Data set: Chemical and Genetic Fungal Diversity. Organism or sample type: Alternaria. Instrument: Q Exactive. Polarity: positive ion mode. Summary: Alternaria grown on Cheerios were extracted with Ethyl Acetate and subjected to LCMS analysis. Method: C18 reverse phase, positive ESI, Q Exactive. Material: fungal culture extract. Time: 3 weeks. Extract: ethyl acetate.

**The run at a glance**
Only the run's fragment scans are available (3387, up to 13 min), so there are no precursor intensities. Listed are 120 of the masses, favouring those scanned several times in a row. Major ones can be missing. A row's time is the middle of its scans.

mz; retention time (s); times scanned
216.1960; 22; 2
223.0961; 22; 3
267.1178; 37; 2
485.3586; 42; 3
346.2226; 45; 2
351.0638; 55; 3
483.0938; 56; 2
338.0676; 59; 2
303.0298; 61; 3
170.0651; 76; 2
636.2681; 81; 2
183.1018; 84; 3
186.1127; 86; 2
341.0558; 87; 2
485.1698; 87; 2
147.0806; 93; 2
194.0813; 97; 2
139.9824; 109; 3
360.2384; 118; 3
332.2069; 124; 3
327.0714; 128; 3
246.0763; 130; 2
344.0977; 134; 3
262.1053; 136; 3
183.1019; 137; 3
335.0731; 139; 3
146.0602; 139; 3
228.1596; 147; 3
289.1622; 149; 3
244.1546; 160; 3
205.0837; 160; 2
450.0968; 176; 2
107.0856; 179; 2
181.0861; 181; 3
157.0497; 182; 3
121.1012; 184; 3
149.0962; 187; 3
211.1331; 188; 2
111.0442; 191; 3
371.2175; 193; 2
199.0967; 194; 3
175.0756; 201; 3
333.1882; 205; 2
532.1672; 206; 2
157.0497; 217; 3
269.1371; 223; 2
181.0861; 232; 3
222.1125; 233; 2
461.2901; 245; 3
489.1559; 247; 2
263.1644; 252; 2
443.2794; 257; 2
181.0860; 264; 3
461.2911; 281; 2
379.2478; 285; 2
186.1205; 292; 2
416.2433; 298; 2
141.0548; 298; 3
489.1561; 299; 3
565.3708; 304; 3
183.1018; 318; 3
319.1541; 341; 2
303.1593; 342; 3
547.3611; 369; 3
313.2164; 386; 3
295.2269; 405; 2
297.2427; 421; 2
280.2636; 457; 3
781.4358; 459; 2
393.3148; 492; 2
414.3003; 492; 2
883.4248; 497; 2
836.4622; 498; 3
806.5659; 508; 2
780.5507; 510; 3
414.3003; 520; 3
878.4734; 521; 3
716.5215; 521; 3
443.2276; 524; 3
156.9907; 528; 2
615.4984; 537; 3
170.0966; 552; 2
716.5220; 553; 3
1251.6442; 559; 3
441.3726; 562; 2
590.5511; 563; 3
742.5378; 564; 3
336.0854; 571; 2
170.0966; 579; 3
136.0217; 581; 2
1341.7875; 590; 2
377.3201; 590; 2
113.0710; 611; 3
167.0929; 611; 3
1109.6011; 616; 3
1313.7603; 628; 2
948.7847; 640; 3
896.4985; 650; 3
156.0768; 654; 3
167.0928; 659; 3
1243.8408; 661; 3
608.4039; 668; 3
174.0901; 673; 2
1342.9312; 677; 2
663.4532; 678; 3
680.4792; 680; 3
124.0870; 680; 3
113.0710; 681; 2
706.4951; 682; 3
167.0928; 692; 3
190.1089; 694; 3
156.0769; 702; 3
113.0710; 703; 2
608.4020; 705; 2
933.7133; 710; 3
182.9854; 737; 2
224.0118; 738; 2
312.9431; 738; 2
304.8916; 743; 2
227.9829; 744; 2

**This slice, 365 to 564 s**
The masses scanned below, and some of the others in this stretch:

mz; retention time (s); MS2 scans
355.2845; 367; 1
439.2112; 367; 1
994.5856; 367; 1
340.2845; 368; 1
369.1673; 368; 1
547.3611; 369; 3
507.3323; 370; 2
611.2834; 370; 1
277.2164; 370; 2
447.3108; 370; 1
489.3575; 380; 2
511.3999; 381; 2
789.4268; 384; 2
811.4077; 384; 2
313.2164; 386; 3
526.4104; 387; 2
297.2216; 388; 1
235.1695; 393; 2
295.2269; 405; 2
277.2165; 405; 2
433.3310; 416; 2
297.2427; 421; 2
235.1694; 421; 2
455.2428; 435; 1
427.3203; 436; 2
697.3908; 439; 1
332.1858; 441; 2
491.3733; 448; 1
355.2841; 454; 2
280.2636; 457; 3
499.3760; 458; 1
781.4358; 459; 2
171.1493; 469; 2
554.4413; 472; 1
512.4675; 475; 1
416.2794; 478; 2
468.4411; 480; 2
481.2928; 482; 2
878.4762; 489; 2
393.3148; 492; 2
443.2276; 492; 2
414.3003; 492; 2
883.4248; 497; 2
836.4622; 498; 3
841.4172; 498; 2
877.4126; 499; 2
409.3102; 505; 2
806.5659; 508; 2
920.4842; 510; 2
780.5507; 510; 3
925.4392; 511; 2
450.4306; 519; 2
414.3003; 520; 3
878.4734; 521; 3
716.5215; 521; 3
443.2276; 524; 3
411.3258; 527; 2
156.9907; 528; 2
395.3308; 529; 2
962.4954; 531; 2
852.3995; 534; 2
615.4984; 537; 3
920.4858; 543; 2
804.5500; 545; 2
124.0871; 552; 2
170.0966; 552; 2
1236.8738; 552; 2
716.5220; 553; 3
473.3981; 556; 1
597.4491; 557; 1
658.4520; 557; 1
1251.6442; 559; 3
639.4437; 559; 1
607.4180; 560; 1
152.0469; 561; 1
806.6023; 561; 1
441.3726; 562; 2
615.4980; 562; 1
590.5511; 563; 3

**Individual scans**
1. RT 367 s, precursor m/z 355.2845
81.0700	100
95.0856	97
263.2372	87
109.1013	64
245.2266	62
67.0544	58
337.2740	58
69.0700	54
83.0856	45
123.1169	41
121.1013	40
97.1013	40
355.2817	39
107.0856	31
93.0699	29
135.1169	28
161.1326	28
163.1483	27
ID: Likely formula C21H38O4 ([M+H]+, ion C21H39O4+).
Peak assignments:
m/z 355.2817 C21H39O4+ (precursor)
m/z 337.2740 C21H37O3+ loss of H2O
m/z 263.2372 C18H31O+ loss of C3H8O3
m/z 245.2266 C18H29+
m/z 163.1483 C12H19+ loss of C9H20O4
m/z 161.1326 C12H17+
m/z 135.1169 C10H15+
m/z 123.1169 C9H15+
m/z 121.1013 C9H13+
m/z 109.1013 C8H13+
m/z 107.0856 C8H11+
m/z 97.1013 C7H13+
m/z 95.0856 C7H11+
m/z 93.0699 C7H9+
m/z 83.0856 C6H11+
m/z 81.0700 C6H9+
m/z 69.0700 C5H9+
m/z 67.0544 C5H7+

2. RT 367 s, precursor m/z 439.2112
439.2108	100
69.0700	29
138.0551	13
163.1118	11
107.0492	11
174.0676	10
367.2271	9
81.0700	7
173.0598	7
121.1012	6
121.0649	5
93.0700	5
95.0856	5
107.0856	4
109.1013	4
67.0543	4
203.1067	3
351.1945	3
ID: Likely formula C26H30O6 ([M+H]+, ion C26H31O6+).
Peak assignments:
m/z 439.2108 C26H31O6+ (precursor)
m/z 367.2271 C24H31O3+ loss of C2O3
m/z 351.1945 C23H27O3+ loss of C3H4O3
m/z 203.1067 C13H15O2+
m/z 174.0676 C11H10O2+•
m/z 173.0598 C11H9O2+
m/z 163.1118 C11H15O+
m/z 121.1012 C9H13+
m/z 121.0649 C8H9O+
m/z 109.1013 C8H13+
m/z 107.0856 C8H11+
m/z 107.0492 C7H7O+
m/z 95.0856 C7H11+
m/z 93.0700 C7H9+
m/z 81.0700 C6H9+
m/z 69.0700 C5H9+
m/z 67.0543 C5H7+
Possible structures for C26H30O6 [M+H]+ (probability):
CCC(C)C=CC=CC=CC(=O)C=C(O)C1=C2CC3=C(COC(C)C3)C(=O)C2(C)OC1=O (in silico) (0.10)
not listed (0.90)

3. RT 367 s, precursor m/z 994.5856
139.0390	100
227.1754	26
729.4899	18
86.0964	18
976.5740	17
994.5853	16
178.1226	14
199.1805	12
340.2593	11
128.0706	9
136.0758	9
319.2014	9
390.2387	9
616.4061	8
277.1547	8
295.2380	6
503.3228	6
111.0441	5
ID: Losses from the precursor: H2O to 976.5740. By mass alone: 139.0390 C7H7O3+, 136.0758 C8H10NO+, 128.0706 C6H10NO2+, 111.0441 C6H7O2+, 86.0964 C5H12N+. No confident formula. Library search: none.

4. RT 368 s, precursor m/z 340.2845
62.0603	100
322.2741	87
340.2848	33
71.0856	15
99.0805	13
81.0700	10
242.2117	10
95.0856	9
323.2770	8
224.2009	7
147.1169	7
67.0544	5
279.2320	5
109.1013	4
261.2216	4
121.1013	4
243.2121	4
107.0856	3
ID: Likely formula C20H37NO3 ([M+H]+, ion C20H38NO3+). Class: Organonitrogen compounds.
Peak assignments:
m/z 340.2848 C20H38NO3+ (precursor)
m/z 322.2741 C20H36NO2+ loss of H2O
m/z 279.2320 C18H31O2+ loss of C2H7NO
m/z 242.2117 C14H28NO2+ loss of C6H10O
m/z 224.2009 C14H26NO+ loss of C6H12O2
m/z 147.1169 C11H15+
m/z 109.1013 C8H13+
m/z 99.0805 C6H11O+
m/z 95.0856 C7H11+
m/z 81.0700 C6H9+
m/z 71.0856 C5H11+
m/z 67.0544 C5H7+
m/z 62.0603 C2H8NO+

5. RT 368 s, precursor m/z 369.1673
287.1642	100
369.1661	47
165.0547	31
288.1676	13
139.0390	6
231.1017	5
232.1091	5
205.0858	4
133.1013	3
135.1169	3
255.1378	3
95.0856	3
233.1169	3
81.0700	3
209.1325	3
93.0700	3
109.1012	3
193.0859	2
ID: Likely formula C20H26O5 ([M+Na]+, ion C20H26NaO5+).
Peak assignments:
m/z 369.1661 C20H26NaO5+ (precursor)
m/z 287.1642 C18H23O3+ loss of C2H3NaO2
m/z 231.1017 C14H15O3+ loss of C6H11NaO2
m/z 165.0547 C9H9O3+
m/z 139.0390 C7H7O3+
Possible structures for C20H26O5 [M+Na]+ (probability):
COc1cc(C2C(C)C=CC3CCCCC32)oc(=O)c1COC(C)=O (in silico) (0.09)
CC=CC=CCCCCC=Cc1cc(OC)c(COC(C)=O)c(=O)o1 (in silico) (0.03)
not listed (0.88)

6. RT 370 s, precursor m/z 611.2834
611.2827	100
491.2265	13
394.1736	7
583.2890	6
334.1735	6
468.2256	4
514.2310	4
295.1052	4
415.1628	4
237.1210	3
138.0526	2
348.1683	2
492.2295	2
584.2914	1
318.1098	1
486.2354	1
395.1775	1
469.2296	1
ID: Tentative composition C33H40N4NaO6+.
Peak assignments:
m/z 611.2827 C33H40N4NaO6+ (precursor)
m/z 583.2890 C32H40N4NaO5+ loss of CO
m/z 514.2310 C28H33N3NaO5+ loss of C5H7NO
m/z 491.2265 C25H32N4NaO5+ loss of C8H8O
m/z 486.2354 C27H33N3NaO4+ loss of C6H7NO2
m/z 468.2256 C27H31N3NaO3+ loss of C6H9NO3
m/z 394.1736 C20H25N3NaO4+
m/z 348.1683 C19H23N3NaO2+
m/z 334.1735 C15H25N3NaO4+
m/z 318.1098 C18H17NNaO3+
m/z 295.1052 C15H16N2NaO3+
m/z 237.1210 C10H18N2NaO3+
m/z 138.0526 C5H9NNaO2+
Possible structures for C33H40N4O6 [M+Na]+ (probability):
CC(C)C1NC(=O)C2CCCN2C(=O)C(Cc2ccccc2)NC(=O)C(Cc2ccccc2)OC(=O)C2CCCN2C1=O (in silico) (0.13)
not listed (0.87)

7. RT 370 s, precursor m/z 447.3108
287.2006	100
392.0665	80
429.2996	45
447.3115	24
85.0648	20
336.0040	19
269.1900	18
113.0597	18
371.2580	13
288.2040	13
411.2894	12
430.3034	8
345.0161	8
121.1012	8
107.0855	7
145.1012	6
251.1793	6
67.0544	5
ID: Likely formula C27H42O5 ([M+H]+, ion C27H43O5+).
Peak assignments:
m/z 447.3115 C27H43O5+ (precursor)
m/z 429.2996 C27H41O4+ loss of H2O
m/z 411.2894 C27H39O3+ loss of 2 H2O
m/z 371.2580 C24H35O3+ loss of C3H8O2
m/z 287.2006 C19H27O2+ loss of C8H16O3
m/z 269.1900 C19H25O+ loss of C8H18O4
m/z 145.1012 C11H13+
m/z 121.1012 C9H13+
m/z 113.0597 C6H9O2+
m/z 107.0855 C8H11+
m/z 85.0648 C5H9O+
m/z 67.0544 C5H7+

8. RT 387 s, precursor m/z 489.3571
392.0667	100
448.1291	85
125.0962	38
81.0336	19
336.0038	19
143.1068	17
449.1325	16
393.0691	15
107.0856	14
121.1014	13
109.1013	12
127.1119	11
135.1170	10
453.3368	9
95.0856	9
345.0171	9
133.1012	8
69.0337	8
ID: The ion is C30H49O5+. Some main peaks are unassigned, so the spectrum may be mixed.

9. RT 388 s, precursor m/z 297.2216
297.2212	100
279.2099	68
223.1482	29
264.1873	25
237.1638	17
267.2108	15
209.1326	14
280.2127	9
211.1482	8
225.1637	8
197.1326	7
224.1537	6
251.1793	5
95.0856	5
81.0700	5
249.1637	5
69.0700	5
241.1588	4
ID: The ion is C21H29O+.
Peak assignments:
m/z 297.2212 C21H29O+ (precursor)
m/z 279.2099 C21H27+ loss of H2O
m/z 267.2108 C20H27+ loss of CH2O
m/z 264.1873 C20H24+•
m/z 251.1793 C19H23+ loss of C2H6O
m/z 249.1637 C19H21+
m/z 241.1588 C17H21O+ loss of C4H8
m/z 237.1638 C18H21+ loss of C3H8O
m/z 225.1637 C17H21+ loss of C4H8O
m/z 223.1482 C17H19+ loss of C4H10O
m/z 211.1482 C16H19+ loss of C5H10O
m/z 209.1326 C16H17+ loss of C5H12O
m/z 197.1326 C15H17+ loss of C6H12O
m/z 95.0856 C7H11+
m/z 81.0700 C6H9+
m/z 69.0700 C5H9+

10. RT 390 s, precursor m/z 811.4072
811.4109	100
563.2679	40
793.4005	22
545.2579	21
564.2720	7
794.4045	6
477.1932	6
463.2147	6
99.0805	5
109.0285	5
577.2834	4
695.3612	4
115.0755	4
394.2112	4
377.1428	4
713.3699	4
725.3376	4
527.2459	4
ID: By mass alone: 115.0755 C6H11O2+, 109.0285 C6H5O2+, 99.0805 C6H11O+. No confident formula. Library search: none.

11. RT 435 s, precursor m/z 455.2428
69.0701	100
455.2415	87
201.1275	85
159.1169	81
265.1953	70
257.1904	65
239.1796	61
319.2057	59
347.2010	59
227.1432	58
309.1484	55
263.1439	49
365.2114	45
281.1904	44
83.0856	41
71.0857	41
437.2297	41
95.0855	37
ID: Tentative composition C27H35O6+.
Peak assignments:
m/z 455.2415 C27H35O6+ (precursor)
m/z 365.2114 C24H29O3+ loss of C3H6O3
m/z 347.2010 C24H27O2+ loss of C3H8O4
m/z 319.2057 C23H27O+ loss of C4H8O5
m/z 309.1484 C20H21O3+ loss of C7H14O3
m/z 281.1904 C20H25O+ loss of C7H10O5
m/z 265.1953 C20H25+ loss of C7H10O6
m/z 263.1439 C19H19O+ loss of C8H16O5
m/z 257.1904 C18H25O+ loss of C9H10O5
m/z 239.1796 C18H23+
m/z 227.1432 C16H19O+
m/z 201.1275 C14H17O+
m/z 159.1169 C12H15+
m/z 95.0855 C7H11+
m/z 83.0856 C6H11+
m/z 71.0857 C5H11+
m/z 69.0701 C5H9+

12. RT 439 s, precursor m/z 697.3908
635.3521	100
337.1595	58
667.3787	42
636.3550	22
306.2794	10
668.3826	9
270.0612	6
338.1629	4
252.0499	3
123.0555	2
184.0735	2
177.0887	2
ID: Formula candidates: C35H57N2O12+ 0.18. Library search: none.

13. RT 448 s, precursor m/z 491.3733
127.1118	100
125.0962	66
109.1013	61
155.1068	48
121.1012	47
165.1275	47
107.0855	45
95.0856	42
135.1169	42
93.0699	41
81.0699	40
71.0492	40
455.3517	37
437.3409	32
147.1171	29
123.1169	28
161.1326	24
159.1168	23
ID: Level 3: related to the [M+H-H2O]+ ion of Panaxatriol, CC1(C)CCCC(C)(C2CCC3(C)C2C(O)CC2C4(C)CCC(O)C(C)(C)C4C(O)CC23C)O1, with +O2 (+31.9898 Da). Ion formula C30H51O5+. The link is tentative.
Peak assignments:
m/z 455.3517 C30H47O3+ loss of 2 H2O
m/z 437.3409 C30H45O2+ loss of 3 H2O
m/z 161.1326 C12H17+
m/z 159.1168 C12H15+
m/z 155.1068 C9H15O2+
m/z 147.1171 C11H15+
m/z 135.1169 C10H15+
m/z 127.1118 C8H15O+
m/z 123.1169 C9H15+
m/z 121.1012 C9H13+
m/z 109.1013 C8H13+
m/z 107.0855 C8H11+
m/z 95.0856 C7H11+
m/z 93.0699 C7H9+
m/z 81.0699 C6H9+

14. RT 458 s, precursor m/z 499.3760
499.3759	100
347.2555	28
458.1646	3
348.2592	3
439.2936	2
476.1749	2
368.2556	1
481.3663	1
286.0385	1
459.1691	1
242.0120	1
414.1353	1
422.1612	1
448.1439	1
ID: Likely formula C30H52O4 ([M+Na]+, ion C30H52NaO4+). Class: Prenol lipids.
Peak assignments:
m/z 499.3759 C30H52NaO4+ (precursor)
m/z 347.2555 C20H36NaO3+ loss of C10H16O

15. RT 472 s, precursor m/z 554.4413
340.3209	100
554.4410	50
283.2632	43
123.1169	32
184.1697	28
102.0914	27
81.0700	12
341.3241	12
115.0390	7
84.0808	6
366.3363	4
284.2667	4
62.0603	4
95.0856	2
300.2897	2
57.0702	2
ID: The ion is C32H60NO6+. Class: Fatty Acyls.
Peak assignments:
m/z 554.4410 C32H60NO6+ (precursor)
m/z 366.3363 C23H44NO2+ loss of C9H16O4
m/z 340.3209 C21H42NO2+
m/z 283.2632 C18H35O2+
m/z 184.1697 C11H22NO+
m/z 123.1169 C9H15+
m/z 115.0390 C5H7O3+
m/z 102.0914 C5H12NO+
m/z 84.0808 C5H10N+
m/z 81.0700 C6H9+

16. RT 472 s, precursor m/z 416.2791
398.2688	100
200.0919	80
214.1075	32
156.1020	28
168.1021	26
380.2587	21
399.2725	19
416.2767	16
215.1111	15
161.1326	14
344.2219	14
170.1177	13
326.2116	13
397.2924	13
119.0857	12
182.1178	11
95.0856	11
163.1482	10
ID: Level 3: related to the [M+H]+ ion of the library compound, CCC(C)c1c(O)c(C(=O)C2C3C(C)CC(C)CC3C=CC2C2(C)OC2C)c(O)n1C, with -CH2 (-14.0157 Da). Likely C25H37NO4, observed as [M+H]+. Suggests one CH2 fewer (demethylated form or lower homolog). The formula is firmer than the structure.
Peak assignments:
m/z 416.2767 C25H38NO4+ (precursor)
m/z 398.2688 C25H36NO3+ loss of H2O
m/z 380.2587 C25H34NO2+ loss of 2 H2O
m/z 344.2219 C21H30NO3+ loss of C4H8O
m/z 326.2116 C21H28NO2+ loss of C4H10O2
m/z 214.1075 C10H16NO4+
m/z 200.0919 C9H14NO4+
m/z 182.1178 C10H16NO2+
m/z 170.1177 C9H16NO2+
m/z 168.1021 C9H14NO2+
m/z 163.1482 C12H19+
m/z 161.1326 C12H17+
m/z 156.1020 C8H14NO2+
m/z 119.0857 C9H11+
m/z 95.0856 C7H11+

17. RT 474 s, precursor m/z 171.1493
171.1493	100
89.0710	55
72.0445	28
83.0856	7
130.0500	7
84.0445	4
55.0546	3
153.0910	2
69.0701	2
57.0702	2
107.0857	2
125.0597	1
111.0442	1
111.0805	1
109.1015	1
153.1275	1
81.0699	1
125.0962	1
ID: Likely formula C9H18N2O ([M+H]+, ion C9H19N2O+).
Peak assignments:
m/z 171.1493 C9H19N2O+ (precursor)
m/z 89.0710 C3H9N2O+ loss of C6H10
m/z 84.0445 C4H6NO+ loss of C5H13N
m/z 83.0856 C6H11+ loss of C3H8N2O
m/z 72.0445 C3H6NO+ loss of C6H13N
m/z 55.0546 C4H7+ loss of C5H12N2O
Possible structures for C9H18N2O [M+H]+ (probability):
3-Cyclohexyl-1,1-dimethylurea, CN(C)C(=O)NC1CCCCC1 (0.14)
not listed (0.86)

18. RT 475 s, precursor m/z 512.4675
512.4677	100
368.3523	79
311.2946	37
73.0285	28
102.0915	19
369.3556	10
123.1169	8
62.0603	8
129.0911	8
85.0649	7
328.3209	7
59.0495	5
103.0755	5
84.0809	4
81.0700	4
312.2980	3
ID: The ion is C31H62NO4+. Class: Fatty Acyls.
Peak assignments:
m/z 512.4677 C31H62NO4+ (precursor)
m/z 368.3523 C23H46NO2+ loss of C8H16O2
m/z 328.3209 C20H42NO2+ loss of C11H20O2
m/z 311.2946 C20H39O2+
m/z 129.0911 C7H13O2+
m/z 123.1169 C9H15+
m/z 103.0755 C5H11O2+
m/z 102.0915 C5H12NO+
m/z 85.0649 C5H9O+
m/z 84.0809 C5H10N+
m/z 81.0700 C6H9+
m/z 73.0285 C3H5O2+
m/z 62.0603 C2H8NO+
m/z 59.0495 C3H7O+

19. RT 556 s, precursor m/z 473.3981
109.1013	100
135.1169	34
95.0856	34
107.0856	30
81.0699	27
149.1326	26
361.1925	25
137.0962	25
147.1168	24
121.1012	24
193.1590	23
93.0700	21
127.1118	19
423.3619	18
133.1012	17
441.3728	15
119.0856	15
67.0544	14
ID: Likely formula C31H52O3 ([M+H]+, ion C31H53O3+).
Peak assignments:
m/z 441.3728 C30H49O2+ loss of CH4O
m/z 423.3619 C30H47O+
m/z 193.1590 C13H21O+
m/z 149.1326 C11H17+
m/z 147.1168 C11H15+
m/z 137.0962 C9H13O+
m/z 135.1169 C10H15+
m/z 133.1012 C10H13+
m/z 127.1118 C8H15O+
m/z 121.1012 C9H13+
m/z 119.0856 C9H11+
m/z 109.1013 C8H13+
m/z 107.0856 C8H11+
m/z 95.0856 C7H11+
m/z 93.0700 C7H9+
m/z 81.0699 C6H9+
m/z 67.0544 C5H7+

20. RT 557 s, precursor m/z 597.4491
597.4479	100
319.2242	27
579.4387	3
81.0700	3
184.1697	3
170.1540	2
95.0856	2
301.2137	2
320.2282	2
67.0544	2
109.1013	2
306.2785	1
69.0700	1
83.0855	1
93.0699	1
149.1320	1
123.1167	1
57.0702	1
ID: Tentative composition C36H62NaO5+.
Peak assignments:
m/z 597.4479 C36H62NaO5+ (precursor)
m/z 579.4387 C36H60NaO4+ loss of H2O
m/z 319.2242 C18H32NaO3+
m/z 301.2137 C18H30NaO2+
m/z 109.1013 C8H13+
m/z 95.0856 C7H11+
m/z 83.0855 C6H11+
m/z 81.0700 C6H9+
m/z 69.0700 C5H9+
m/z 67.0544 C5H7+
Possible structures for C36H62O5 [M+Na]+ (probability):
CCC=CCC=CCC(O)CCCCCCCCC(=O)OC(CC=CCC=CCC)CCCCCCCCC(=O)O (0.09)
CCCCCC1OC1CC=CCCCCCCCC(=O)OC(=O)CCCCCCCC=CCC1OC1CCCCC (in silico) (0.07)
CCC=CCCC(O)CC=CCCCCCCCC(=O)OC(CC=CCCCCCCCC(=O)O)CCC=CCC (0.03)
not listed (0.81)

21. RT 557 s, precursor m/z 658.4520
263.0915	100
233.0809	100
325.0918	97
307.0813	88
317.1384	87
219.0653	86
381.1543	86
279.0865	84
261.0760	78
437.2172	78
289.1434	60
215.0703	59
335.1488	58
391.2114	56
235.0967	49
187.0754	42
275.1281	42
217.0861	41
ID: Tentative composition C35H64NO10+.
Peak assignments:
m/z 335.1488 C18H23O6+
m/z 325.0918 C15H17O8+
m/z 317.1384 C18H21O5+
m/z 307.0813 C15H15O7+
m/z 289.1434 C17H21O4+
m/z 279.0865 C14H15O6+
m/z 275.1281 C16H19O4+
m/z 263.0915 C14H15O5+
m/z 261.0760 C14H13O5+
m/z 235.0967 C13H15O4+
m/z 233.0809 C13H13O4+
m/z 219.0653 C12H11O4+
m/z 217.0861 C13H13O3+
m/z 215.0703 C13H11O3+
m/z 187.0754 C12H11O2+

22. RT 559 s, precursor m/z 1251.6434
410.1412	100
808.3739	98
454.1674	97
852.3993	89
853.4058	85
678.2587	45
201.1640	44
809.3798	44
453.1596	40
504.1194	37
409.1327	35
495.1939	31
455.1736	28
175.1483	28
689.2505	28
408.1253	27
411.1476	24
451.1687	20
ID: No confident formula. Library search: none.

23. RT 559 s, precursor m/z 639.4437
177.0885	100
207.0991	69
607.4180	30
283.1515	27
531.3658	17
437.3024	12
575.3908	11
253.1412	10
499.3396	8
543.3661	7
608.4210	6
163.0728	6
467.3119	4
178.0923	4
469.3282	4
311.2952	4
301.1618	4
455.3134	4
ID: Losses from the precursor: CH4O to 607.4180. No confident formula. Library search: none.

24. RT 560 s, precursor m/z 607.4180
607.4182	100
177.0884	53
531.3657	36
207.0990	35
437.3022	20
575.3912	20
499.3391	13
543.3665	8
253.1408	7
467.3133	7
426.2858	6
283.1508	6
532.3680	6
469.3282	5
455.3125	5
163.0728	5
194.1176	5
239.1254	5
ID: Tentative composition C33H60NaO8+. This ion alone may not settle the call.
Peak assignments:
m/z 607.4182 C33H60NaO8+ (precursor)
m/z 575.3912 C32H56NaO7+ loss of CH4O
m/z 531.3657 C30H52NaO6+ loss of C3H8O2
m/z 283.1508 C13H24NaO5+
m/z 253.1408 C12H22NaO4+
m/z 239.1254 C11H20NaO4+
m/z 207.0990 C10H16NaO3+
m/z 177.0884 C9H14NaO2+
m/z 163.0728 C8H12NaO2+

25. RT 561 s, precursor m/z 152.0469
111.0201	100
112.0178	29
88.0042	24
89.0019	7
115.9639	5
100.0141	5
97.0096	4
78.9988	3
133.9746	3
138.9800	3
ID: Formula candidates: C4H11NO3P+ 0.09. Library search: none.

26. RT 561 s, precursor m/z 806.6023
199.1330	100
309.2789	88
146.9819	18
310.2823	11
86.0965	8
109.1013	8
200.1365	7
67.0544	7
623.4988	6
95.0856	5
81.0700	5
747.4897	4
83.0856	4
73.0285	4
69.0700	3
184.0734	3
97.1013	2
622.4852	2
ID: By mass alone: 109.1013 C8H13+, 86.0965 C5H12N+, 67.0544 C5H7+. No confident formula. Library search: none.

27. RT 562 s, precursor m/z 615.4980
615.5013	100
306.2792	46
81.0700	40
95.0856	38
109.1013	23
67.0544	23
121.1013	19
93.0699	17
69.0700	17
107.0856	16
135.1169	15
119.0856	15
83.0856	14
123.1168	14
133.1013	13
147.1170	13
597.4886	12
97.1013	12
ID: The ion is C39H67O5+. Class: Glycerolipids. This scan alone may not settle the call.
Peak assignments:
m/z 615.5013 C39H67O5+ (precursor)
m/z 597.4886 C39H65O4+ loss of H2O
m/z 147.1170 C11H15+
m/z 135.1169 C10H15+
m/z 133.1013 C10H13+
m/z 123.1168 C9H15+
m/z 121.1013 C9H13+
m/z 119.0856 C9H11+
m/z 109.1013 C8H13+
m/z 107.0856 C8H11+
m/z 97.1013 C7H13+
m/z 95.0856 C7H11+
m/z 93.0699 C7H9+
m/z 83.0856 C6H11+
m/z 81.0700 C6H9+
m/z 69.0700 C5H9+
m/z 67.0544 C5H7+

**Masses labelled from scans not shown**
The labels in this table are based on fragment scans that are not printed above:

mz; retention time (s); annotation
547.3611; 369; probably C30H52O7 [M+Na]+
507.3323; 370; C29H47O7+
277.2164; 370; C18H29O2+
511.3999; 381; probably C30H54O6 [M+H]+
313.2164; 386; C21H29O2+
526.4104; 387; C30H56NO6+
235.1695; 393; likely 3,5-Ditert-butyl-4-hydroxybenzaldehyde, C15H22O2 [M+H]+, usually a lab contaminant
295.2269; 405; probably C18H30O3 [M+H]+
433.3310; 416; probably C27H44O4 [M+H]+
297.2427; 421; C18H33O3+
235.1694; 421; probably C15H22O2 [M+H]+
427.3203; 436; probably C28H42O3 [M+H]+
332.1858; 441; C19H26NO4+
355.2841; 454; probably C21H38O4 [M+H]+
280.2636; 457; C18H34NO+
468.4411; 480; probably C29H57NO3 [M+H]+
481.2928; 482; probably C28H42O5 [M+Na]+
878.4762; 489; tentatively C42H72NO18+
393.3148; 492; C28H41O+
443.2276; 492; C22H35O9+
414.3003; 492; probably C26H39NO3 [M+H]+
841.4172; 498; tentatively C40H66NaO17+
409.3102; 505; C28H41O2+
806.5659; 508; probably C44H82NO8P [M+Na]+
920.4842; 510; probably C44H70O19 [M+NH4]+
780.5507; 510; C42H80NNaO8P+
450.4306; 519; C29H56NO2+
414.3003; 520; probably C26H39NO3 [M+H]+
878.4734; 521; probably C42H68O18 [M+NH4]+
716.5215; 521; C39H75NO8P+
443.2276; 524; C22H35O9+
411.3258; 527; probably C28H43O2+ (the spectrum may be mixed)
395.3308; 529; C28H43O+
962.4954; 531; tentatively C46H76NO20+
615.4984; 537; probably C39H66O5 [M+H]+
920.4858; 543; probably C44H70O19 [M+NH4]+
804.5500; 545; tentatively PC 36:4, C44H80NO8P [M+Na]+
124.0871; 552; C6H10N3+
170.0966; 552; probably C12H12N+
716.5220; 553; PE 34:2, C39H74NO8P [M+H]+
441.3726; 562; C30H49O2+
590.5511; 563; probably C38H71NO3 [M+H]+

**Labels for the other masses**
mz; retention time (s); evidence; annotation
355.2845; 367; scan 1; probably C21H38O4 [M+H]+
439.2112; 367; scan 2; probably C26H30O6 [M+H]+
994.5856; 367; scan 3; unlabelled
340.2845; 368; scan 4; probably C20H37NO3 [M+H]+
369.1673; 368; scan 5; probably C20H26O5 [M+Na]+
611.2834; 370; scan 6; tentatively C33H40N4NaO6+
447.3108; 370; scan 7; probably C27H42O5 [M+H]+
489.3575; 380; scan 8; probably C30H49O5+ (the spectrum may be mixed)
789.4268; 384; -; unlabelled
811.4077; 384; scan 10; unlabelled
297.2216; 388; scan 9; C21H29O+
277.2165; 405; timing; probably [M+H-H2O]+ of the molecule that gives 295.2269 (C18H30O3)
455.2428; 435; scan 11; tentatively C27H35O6+
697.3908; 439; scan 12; unlabelled
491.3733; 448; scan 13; C30H51O5+
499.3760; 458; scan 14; probably C30H52O4 [M+Na]+
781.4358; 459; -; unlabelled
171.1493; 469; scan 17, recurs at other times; probably C9H18N2O [M+H]+ (perhaps background, or a peak's tail)
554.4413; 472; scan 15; C32H60NO6+
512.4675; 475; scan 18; C31H62NO4+
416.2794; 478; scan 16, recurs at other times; probably C25H37NO4 [M+H]+ (perhaps background, or a peak's tail)
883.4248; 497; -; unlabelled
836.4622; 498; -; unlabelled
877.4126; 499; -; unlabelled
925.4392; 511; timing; probably [M+Na]+ of the molecule that gives 920.4842 (C44H70O19)
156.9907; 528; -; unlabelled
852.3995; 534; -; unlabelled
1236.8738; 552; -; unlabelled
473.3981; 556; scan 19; probably C31H52O3 [M+H]+
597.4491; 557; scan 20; tentatively C36H62NaO5+
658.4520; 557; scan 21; tentatively C35H64NO10+
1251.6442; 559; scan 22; unlabelled
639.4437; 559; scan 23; unlabelled
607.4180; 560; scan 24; tentatively C33H60NaO8+
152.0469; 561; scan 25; unlabelled
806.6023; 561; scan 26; unlabelled
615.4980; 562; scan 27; probably C39H67O5+

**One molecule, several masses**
- At 405 s, 2 masses probably come from one molecule, C18H30O3: 295.2269 [M+H]+ and 277.2165 [M+H-H2O]+.
- At 510 s, 2 masses probably come from one molecule, C44H70O19: 920.4842 [M+NH4]+ and 925.4392 [M+Na]+.